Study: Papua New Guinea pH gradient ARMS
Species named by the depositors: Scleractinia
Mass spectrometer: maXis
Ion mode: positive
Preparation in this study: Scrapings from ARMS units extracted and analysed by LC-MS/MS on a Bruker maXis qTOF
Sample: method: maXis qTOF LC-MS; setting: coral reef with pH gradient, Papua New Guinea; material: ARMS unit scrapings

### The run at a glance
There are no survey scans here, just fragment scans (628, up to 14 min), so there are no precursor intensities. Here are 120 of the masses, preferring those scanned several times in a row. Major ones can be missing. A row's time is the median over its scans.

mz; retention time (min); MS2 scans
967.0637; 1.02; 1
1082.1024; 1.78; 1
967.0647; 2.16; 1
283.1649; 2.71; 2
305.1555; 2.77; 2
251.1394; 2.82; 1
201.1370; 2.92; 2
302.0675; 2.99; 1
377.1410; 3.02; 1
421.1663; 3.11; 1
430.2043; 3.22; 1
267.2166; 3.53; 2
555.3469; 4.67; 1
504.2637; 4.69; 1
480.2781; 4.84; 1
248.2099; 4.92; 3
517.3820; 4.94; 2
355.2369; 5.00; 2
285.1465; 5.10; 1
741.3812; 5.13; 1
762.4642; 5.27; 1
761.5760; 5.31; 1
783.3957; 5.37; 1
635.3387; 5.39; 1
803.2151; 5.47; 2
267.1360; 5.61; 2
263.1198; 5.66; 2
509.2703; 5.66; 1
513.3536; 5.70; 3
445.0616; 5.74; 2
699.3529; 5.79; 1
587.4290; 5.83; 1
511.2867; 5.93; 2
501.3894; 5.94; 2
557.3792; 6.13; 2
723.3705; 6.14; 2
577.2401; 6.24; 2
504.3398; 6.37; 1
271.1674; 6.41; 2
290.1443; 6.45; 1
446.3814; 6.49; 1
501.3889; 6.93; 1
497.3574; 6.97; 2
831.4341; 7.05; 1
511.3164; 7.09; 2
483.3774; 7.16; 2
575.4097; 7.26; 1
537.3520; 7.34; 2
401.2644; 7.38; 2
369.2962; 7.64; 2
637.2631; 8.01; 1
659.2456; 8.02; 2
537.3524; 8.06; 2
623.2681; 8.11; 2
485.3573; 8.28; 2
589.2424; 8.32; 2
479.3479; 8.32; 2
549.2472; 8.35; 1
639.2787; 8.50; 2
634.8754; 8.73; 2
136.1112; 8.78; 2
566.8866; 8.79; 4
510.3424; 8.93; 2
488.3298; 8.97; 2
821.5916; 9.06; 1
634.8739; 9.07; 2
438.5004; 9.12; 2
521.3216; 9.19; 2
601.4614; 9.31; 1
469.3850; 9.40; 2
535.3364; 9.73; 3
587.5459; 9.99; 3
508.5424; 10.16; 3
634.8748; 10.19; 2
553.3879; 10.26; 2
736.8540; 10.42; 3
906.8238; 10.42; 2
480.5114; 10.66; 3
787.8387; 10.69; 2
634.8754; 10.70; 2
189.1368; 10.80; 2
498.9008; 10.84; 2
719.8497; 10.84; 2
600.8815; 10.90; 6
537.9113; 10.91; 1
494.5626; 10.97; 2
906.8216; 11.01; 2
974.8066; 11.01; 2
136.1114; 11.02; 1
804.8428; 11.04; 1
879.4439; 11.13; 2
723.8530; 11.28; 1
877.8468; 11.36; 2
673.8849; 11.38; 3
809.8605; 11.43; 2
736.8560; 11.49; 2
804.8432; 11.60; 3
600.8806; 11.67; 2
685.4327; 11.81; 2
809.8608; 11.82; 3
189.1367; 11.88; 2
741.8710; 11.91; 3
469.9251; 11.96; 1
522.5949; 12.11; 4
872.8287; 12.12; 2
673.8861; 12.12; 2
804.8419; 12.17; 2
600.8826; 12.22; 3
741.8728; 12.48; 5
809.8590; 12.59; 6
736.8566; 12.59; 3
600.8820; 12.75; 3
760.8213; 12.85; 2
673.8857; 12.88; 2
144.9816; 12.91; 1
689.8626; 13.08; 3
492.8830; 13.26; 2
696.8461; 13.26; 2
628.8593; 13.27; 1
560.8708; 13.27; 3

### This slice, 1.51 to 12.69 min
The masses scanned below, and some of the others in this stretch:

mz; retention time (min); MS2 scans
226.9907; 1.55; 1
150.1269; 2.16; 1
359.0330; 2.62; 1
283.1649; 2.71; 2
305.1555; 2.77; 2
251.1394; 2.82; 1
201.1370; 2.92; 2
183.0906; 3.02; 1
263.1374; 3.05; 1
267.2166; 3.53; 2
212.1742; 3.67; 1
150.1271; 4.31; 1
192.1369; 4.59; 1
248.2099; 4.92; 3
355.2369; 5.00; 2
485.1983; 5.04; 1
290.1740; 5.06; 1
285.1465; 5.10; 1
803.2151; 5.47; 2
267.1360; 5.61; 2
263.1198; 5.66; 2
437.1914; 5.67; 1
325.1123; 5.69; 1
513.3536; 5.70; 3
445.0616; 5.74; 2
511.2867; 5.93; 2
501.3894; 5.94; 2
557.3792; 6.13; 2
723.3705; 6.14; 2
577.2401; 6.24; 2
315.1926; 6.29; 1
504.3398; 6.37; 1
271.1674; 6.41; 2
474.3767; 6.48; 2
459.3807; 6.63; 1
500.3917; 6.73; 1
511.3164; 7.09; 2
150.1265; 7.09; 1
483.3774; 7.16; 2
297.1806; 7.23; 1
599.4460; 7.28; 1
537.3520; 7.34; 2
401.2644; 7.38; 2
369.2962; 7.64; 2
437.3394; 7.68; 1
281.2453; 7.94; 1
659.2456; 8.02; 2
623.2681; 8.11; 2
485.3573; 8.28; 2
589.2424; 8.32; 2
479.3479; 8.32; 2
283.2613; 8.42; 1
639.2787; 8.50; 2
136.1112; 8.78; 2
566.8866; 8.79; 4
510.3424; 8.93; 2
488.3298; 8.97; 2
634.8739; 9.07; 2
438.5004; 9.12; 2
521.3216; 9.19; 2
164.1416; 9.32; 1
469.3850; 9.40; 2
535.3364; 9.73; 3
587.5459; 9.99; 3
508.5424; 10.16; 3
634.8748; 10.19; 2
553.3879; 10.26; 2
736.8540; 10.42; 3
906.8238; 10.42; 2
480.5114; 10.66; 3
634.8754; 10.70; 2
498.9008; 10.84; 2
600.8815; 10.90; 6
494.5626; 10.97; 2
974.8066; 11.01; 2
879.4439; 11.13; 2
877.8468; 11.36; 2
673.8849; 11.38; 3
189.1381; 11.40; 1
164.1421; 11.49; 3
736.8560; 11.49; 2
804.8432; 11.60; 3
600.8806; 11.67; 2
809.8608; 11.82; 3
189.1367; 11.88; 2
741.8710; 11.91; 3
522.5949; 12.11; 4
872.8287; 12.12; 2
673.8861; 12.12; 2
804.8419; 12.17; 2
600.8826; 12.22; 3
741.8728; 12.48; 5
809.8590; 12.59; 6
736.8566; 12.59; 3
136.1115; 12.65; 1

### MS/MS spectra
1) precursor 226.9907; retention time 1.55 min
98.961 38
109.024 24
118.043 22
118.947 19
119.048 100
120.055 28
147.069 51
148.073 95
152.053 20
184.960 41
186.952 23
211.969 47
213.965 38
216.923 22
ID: Ion formula probably C7H8BrN4+. Much of the strong signal is not assigned to this ion.

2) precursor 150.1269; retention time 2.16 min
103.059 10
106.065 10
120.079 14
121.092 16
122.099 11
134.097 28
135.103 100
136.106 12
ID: Composition C10H16N+; not identified further.
Peak assignments:
  106.065 C7H8N+ (loss of C3H8)
  120.079 C8H10N+ (loss of C2H6)
  134.097 C9H12N+ (loss of CH4)

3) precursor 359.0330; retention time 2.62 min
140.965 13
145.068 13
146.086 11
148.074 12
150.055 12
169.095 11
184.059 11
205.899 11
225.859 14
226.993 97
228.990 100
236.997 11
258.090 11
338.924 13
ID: Ion formula probably C12H16BrN4O4+. A better scan would help confirm this.
Peak assignments:
  148.074 C9H10NO+
  150.055 C8H8NO2+
  184.059 C8H10NO4+
  226.993 C7H8BrN4+
  236.997 C5H10BrN4O2+
Structure candidates for C12H15BrN4O4 [M+H]+, most likely first:
  CNc1ncnc2c1c(Br)cn2C1OC(CO)C(O)C1O, p=0.21
  something else, p=0.79

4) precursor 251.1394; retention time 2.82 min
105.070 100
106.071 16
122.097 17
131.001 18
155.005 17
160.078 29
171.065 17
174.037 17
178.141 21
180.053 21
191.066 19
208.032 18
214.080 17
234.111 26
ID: Ion formula probably C13H19N2O3+. Much of the strong signal is not assigned to this ion.

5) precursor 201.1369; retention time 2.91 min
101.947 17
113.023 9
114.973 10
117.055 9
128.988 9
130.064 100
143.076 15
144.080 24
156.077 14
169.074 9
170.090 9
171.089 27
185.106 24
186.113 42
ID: Ion formula probably C13H17N2+. A better scan would help confirm this.
Peak assignments:
  130.064 C9H8N+ (loss of C4H9N)
  144.080 C10H10N+ (loss of C3H7N)
  185.106 C12H13N2+ (loss of CH4)

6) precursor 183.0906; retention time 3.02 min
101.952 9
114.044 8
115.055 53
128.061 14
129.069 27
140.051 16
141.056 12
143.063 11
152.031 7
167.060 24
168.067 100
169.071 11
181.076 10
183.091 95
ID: Ion C12H11N2+, likely [M+H]+ of C12H10N2; structure open.
Peak assignments:
  115.055 C9H7+ (loss of C3H4N2)
  129.069 C10H9+ (loss of C2H2N2)
  140.051 C10H6N+ (loss of C2H5N)
  167.060 C11H7N2+ (loss of CH4)
  183.091 C12H11N2+ precursor
Structure candidates for C12H10N2 [M+H]+, most likely first:
  Harman, Cc1nccc2c1[nH]c1ccccc12, p=0.34
  Marinoquinoline J, Cn1cc2nccc-2c2ccccc21, p=0.09
  2-methyl-1H-pyrrolo[2,3-f]quinoline, Cc1cc2ccc3ncccc3c2[nH]1, p=0.06
  Marinoquinoline A, Cc1nc2ccccc2c2cc[nH]c12, p=0.05
  something else, p=0.46

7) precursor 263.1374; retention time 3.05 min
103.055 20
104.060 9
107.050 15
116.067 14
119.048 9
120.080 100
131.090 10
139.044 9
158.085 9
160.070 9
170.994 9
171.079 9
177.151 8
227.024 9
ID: Ion formula probably C14H19N2O3+.
Peak assignments:
  103.055 C8H7+
  107.050 C7H7O+
  119.048 C8H7O+
  120.080 C8H10N+
  171.079 C12H11O+ (loss of C2H8N2O2)

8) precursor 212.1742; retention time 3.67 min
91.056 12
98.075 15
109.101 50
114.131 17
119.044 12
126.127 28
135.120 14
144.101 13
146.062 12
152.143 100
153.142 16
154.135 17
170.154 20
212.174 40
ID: Ion formula probably C11H22N3O+. A better scan would help confirm this.
Peak assignments:
  91.056 C7H7+
  109.101 C8H13+
  126.127 C8H16N+ (loss of C3H6N2O)
  152.143 C10H18N+ (loss of CH4N2O)
  170.154 C10H20NO+ (loss of CH2N2)
  212.174 C11H22N3O+ precursor
Structure candidates for C11H21N3O [M+H]+, most likely first:
  6-epi-monanchorin, CCCCCC1OC2CCC1NC(=N)N2, p=0.22
  5-pentyl-9-oxa-2,4-diazabicyclo[4.2.1]non-2-en-3-amine, CCCCCC1N=C(N)NC2CCC1O2, p=0.07
  something else, p=0.71

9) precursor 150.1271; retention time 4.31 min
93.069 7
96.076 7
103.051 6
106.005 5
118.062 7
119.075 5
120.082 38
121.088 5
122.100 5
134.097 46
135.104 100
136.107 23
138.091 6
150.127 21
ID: Composition C10H16N+; not identified further. Likely class: Pyridines and derivatives.
Peak assignments:
  93.069 C7H9+ (loss of C3H7N)
  120.082 C8H10N+ (loss of C2H6)
  134.097 C9H12N+ (loss of CH4)
  150.127 C10H16N+ precursor

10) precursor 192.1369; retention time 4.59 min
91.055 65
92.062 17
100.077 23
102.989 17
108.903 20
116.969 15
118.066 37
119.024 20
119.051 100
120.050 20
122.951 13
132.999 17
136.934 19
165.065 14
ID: Ion C12H18NO+, likely [M+H]+ of C12H17NO; structure open. Much of the strong signal is not assigned to this ion.

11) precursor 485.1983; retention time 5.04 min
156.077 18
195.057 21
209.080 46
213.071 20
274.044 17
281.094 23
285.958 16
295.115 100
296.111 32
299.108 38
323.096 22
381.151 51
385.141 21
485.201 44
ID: Ion C21H34NaO11+, likely [M+Na]+ of C21H34O11; structure open. A better scan would help confirm this.
Peak assignments:
  209.080 C11H13O4+
  385.141 C16H26NaO9+
  485.201 C21H34NaO11+ precursor
Structure candidates for C21H34O11 [M+Na]+, most likely first:
  COC(=O)CC(C)OC(=O)CC(C)OC(=O)CC(C)OC(=O)CC(C)OC(=O)CC(C)O (in silico), p=0.17
  something else, p=0.83

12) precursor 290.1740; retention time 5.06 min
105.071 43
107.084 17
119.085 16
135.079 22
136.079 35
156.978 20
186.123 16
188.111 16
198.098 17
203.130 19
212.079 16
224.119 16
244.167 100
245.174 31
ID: Ion formula probably C17H24NO3+. Much of the strong signal is not assigned to this ion.

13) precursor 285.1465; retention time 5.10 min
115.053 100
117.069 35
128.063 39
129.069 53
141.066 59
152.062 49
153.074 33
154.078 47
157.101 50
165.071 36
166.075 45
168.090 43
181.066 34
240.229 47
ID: Ion formula probably C18H21O3+. A better scan would help confirm this. Much of the strong signal is not assigned to this ion.

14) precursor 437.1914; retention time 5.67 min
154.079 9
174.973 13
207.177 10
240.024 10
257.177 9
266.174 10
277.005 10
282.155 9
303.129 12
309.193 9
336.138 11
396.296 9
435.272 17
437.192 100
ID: Ion formula probably C24H30NaO6+. Another ion of the same compound would help confirm this.

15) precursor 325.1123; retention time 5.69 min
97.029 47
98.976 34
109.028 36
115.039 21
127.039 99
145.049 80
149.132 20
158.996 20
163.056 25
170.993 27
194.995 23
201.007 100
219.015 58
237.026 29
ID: Ion formula probably C12H21O10+. Much of the strong signal is not assigned to this ion.

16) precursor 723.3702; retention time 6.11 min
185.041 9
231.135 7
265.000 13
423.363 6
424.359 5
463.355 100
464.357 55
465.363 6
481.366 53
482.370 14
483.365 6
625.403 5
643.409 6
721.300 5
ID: Ion C36H60NaO11S+, likely [M+Na]+ of C36H60O11S; structure open. Likely class: Prenol lipids.
Peak assignments:
  625.403 C36H58NaO7+ (loss of H2O4S)

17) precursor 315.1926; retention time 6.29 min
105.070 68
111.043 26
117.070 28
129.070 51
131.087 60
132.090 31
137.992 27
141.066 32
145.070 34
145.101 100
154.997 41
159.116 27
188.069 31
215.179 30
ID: Ion formula probably C20H27O3+. A better scan would help confirm this. Much of the strong signal is not assigned to this ion.

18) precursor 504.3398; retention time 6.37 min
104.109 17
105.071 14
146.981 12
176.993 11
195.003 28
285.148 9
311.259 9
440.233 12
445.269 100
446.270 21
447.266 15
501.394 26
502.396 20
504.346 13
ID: A weak lead: LPC O-16:0, C24H52NO6P, [M+Na]+. A better scan would help confirm this.
Peak assignments:
  105.071 C8H9+
  146.981 C2H5NaO4P+
  285.148 C11H26O6P+
  311.259 C19H35O3+
  445.269 C21H43NaO6P+ (loss of C3H9N)
  504.346 C24H52NNaO6P+ precursor

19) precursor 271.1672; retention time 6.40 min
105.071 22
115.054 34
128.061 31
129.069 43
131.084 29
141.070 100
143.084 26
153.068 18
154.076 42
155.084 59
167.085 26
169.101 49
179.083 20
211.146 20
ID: Ion formula probably C18H23O2+.
Peak assignments:
  105.071 C8H9+
  115.054 C9H7+
  129.069 C10H9+
  131.084 C10H11+
  141.070 C11H9+
  143.084 C11H11+
  153.068 C12H9+
  155.084 C12H11+
  167.085 C13H11+
  169.101 C13H13+
  211.146 C16H19+ (loss of C2H4O2)

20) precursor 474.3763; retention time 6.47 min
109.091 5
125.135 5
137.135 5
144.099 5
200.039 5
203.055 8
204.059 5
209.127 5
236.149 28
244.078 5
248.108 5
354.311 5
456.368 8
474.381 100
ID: Ion formula probably C26H52NO6+. A better scan would help confirm this.

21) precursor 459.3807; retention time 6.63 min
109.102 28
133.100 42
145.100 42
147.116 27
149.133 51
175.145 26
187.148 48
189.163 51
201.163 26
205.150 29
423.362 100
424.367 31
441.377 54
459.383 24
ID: Composition C30H51O3+; not identified further.
Peak assignments:
  109.102 C8H13+
  133.100 C10H13+
  145.100 C11H13+
  147.116 C11H15+
  149.133 C11H17+
  187.148 C14H19+
  189.163 C14H21+
  201.163 C15H21+
  423.362 C30H47O+ (loss of 2 H2O)
  459.383 C30H51O3+ precursor

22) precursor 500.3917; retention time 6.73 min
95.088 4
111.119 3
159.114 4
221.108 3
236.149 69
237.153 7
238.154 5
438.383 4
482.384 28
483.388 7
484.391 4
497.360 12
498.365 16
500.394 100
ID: Ion formula probably C28H54NO6+. A better scan would help confirm this.
Peak assignments:
  236.149 C10H22NO5+
  482.384 C28H52NO5+ (loss of H2O)
  500.394 C28H54NO6+ precursor

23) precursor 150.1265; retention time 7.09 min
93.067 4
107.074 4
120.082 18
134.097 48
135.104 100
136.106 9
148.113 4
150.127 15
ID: Ion formula probably C10H16N+. A better scan would help confirm this.
Peak assignments:
  120.082 C8H10N+ (loss of C2H6)
  134.097 C9H12N+ (loss of CH4)
  150.127 C10H16N+ precursor

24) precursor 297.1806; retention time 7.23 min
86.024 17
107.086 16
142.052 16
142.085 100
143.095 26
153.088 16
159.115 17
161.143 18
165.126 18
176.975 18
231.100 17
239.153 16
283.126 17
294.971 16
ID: Ion formula probably C18H26NaO2+. Another ion of the same compound would help confirm this. Much of the strong signal is not assigned to this ion.

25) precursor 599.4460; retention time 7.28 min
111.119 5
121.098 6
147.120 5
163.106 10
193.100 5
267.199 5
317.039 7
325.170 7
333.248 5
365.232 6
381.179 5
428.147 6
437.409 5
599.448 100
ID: Ion formula probably C32H64NaO8+. Another ion of the same compound would help confirm this.

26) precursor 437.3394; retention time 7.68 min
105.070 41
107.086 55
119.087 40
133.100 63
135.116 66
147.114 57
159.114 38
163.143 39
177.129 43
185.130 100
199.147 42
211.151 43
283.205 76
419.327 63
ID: Ion formula probably C30H45O2+.
Peak assignments:
  105.070 C8H9+
  107.086 C8H11+
  119.087 C9H11+
  133.100 C10H13+
  135.116 C10H15+
  185.130 C14H17+
  199.147 C15H19+
  283.205 C20H27O+
  419.327 C30H43O+ (loss of H2O)

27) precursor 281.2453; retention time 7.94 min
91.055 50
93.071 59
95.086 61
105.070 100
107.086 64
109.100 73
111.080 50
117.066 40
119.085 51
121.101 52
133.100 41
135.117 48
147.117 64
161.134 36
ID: Ion formula probably C18H33O2+.
Peak assignments:
  91.055 C7H7+
  93.071 C7H9+
  95.086 C7H11+
  105.070 C8H9+
  107.086 C8H11+
  109.100 C8H13+
  111.080 C7H11O+
  119.085 C9H11+
  121.101 C9H13+
  133.100 C10H13+
  135.117 C10H15+
  147.117 C11H15+

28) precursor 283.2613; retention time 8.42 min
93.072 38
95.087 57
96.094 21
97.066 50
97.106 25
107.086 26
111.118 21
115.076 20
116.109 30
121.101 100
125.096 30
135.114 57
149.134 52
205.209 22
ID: Ion formula probably C18H35O2+.

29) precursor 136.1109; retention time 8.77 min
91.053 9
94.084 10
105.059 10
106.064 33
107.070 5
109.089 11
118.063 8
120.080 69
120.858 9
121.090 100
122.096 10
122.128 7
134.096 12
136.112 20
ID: Composition C9H14N+; not identified further. Likely class: Pyridines and derivatives.
Peak assignments:
  91.053 C7H7+ (loss of C2H7N)
  106.064 C7H8N+ (loss of C2H6)
  120.080 C8H10N+ (loss of CH4)
  136.112 C9H14N+ precursor

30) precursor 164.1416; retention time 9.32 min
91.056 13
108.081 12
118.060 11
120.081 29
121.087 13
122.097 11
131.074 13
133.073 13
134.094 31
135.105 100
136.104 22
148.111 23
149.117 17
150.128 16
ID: Ion C11H18N+, likely [M+H]+ of C11H17N; structure open.
Peak assignments:
  108.081 C7H10N+ (loss of C4H8)
  120.081 C8H10N+ (loss of C3H8)
  122.097 C8H12N+ (loss of C3H6)
  148.111 C10H14N+ (loss of CH4)
  150.128 C10H16N+ (loss of CH2)

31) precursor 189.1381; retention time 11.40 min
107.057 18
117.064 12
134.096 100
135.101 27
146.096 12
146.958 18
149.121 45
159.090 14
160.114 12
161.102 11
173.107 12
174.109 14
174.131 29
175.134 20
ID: Composition C12H17N2+; not identified further.
Peak assignments:
  134.096 C9H12N+ (loss of C3H5N)
  146.096 C10H12N+ (loss of C2H5N)
  159.090 C10H11N2+ (loss of C2H6)
  173.107 C11H13N2+ (loss of CH4)

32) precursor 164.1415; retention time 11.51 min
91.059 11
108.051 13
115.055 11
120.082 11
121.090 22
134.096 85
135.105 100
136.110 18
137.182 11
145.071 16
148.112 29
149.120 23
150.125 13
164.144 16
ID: Ion C11H18N+, likely [M+H]+ of C11H17N; structure open.
Peak assignments:
  120.082 C8H10N+ (loss of C3H8)
  134.096 C9H12N+ (loss of C2H6)
  148.112 C10H14N+ (loss of CH4)
  164.144 C11H18N+ precursor

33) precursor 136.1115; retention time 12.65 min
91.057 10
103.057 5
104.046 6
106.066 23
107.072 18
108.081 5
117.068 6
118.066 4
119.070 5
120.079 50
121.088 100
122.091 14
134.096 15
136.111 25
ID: Composition C9H14N+; not identified further. Likely class: Pyridines and derivatives.
Peak assignments:
  106.066 C7H8N+ (loss of C2H6)
  108.081 C7H10N+ (loss of C2H4)
  120.079 C8H10N+ (loss of CH4)
  136.111 C9H14N+ precursor

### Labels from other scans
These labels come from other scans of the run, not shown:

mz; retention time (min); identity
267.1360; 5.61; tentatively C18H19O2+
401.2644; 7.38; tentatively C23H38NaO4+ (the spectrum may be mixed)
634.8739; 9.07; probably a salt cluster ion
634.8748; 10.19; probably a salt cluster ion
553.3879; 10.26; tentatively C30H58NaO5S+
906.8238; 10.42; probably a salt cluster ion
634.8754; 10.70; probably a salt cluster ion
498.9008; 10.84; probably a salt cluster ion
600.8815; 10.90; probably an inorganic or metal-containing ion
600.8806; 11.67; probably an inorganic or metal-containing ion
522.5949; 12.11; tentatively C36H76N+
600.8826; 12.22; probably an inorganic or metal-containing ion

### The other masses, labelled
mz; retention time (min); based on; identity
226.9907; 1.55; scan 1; tentatively C7H8BrN4+ (the spectrum may be mixed)
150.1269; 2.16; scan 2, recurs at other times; C10H16N+ (perhaps background, or a peak's tail)
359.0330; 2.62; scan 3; tentatively C12H16BrN4O4+
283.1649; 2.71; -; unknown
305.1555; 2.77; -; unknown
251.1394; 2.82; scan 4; tentatively C13H19N2O3+ (the spectrum may be mixed)
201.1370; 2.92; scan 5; tentatively C13H17N2+
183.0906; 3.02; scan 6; probably C12H10N2 [M+H]+
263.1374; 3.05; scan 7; tentatively C14H19N2O3+
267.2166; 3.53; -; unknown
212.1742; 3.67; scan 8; tentatively C11H22N3O+
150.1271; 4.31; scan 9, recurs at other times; C10H16N+ (perhaps background, or a peak's tail)
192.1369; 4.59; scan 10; probably C12H17NO [M+H]+ (the spectrum may be mixed)
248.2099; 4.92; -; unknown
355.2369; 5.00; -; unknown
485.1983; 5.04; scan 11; probably C21H34O11 [M+Na]+
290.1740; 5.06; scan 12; tentatively C17H24NO3+ (the spectrum may be mixed)
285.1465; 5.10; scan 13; tentatively C18H21O3+ (the spectrum may be mixed)
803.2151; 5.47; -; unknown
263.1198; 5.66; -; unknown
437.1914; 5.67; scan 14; tentatively C24H30NaO6+
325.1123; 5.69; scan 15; tentatively C12H21O10+ (the spectrum may be mixed)
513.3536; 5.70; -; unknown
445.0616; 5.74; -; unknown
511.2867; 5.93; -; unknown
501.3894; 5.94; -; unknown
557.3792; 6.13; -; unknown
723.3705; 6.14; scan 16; probably C36H60O11S [M+Na]+
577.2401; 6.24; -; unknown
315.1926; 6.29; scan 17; tentatively C20H27O3+ (the spectrum may be mixed)
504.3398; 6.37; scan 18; tentatively LPC O-16:0, C24H52NO6P [M+Na]+
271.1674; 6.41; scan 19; tentatively C18H23O2+
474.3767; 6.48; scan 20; tentatively C26H52NO6+
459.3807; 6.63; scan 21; C30H51O3+
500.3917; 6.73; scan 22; tentatively C28H54NO6+
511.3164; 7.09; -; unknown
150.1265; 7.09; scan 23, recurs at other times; tentatively C10H16N+ (perhaps background, or a peak's tail)
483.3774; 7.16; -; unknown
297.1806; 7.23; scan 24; tentatively C18H26NaO2+ (the spectrum may be mixed)
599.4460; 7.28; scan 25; tentatively C32H64NaO8+
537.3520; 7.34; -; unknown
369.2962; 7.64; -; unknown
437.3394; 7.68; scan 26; tentatively C30H45O2+
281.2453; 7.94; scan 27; tentatively C18H33O2+
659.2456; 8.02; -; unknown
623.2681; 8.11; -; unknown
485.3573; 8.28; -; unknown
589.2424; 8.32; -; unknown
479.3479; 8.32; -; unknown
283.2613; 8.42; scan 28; tentatively C18H35O2+
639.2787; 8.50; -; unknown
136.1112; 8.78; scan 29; C9H14N+
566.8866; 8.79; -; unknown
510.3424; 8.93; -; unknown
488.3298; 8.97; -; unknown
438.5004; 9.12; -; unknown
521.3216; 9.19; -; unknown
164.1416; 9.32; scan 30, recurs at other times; probably C11H17N [M+H]+ (perhaps background, or a peak's tail)
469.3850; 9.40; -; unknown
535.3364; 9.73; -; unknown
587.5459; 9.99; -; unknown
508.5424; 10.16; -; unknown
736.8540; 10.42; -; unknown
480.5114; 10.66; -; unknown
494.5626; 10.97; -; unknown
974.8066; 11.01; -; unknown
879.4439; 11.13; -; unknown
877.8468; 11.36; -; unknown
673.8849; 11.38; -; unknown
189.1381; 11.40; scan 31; C12H17N2+
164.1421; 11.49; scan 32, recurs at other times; probably C11H17N [M+H]+ (perhaps background, or a peak's tail)
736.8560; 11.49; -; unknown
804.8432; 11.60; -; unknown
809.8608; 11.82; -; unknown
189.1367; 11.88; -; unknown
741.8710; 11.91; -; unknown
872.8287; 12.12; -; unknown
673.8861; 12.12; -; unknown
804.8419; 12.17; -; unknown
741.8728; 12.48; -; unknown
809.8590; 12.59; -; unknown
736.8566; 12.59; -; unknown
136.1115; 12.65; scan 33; C9H14N+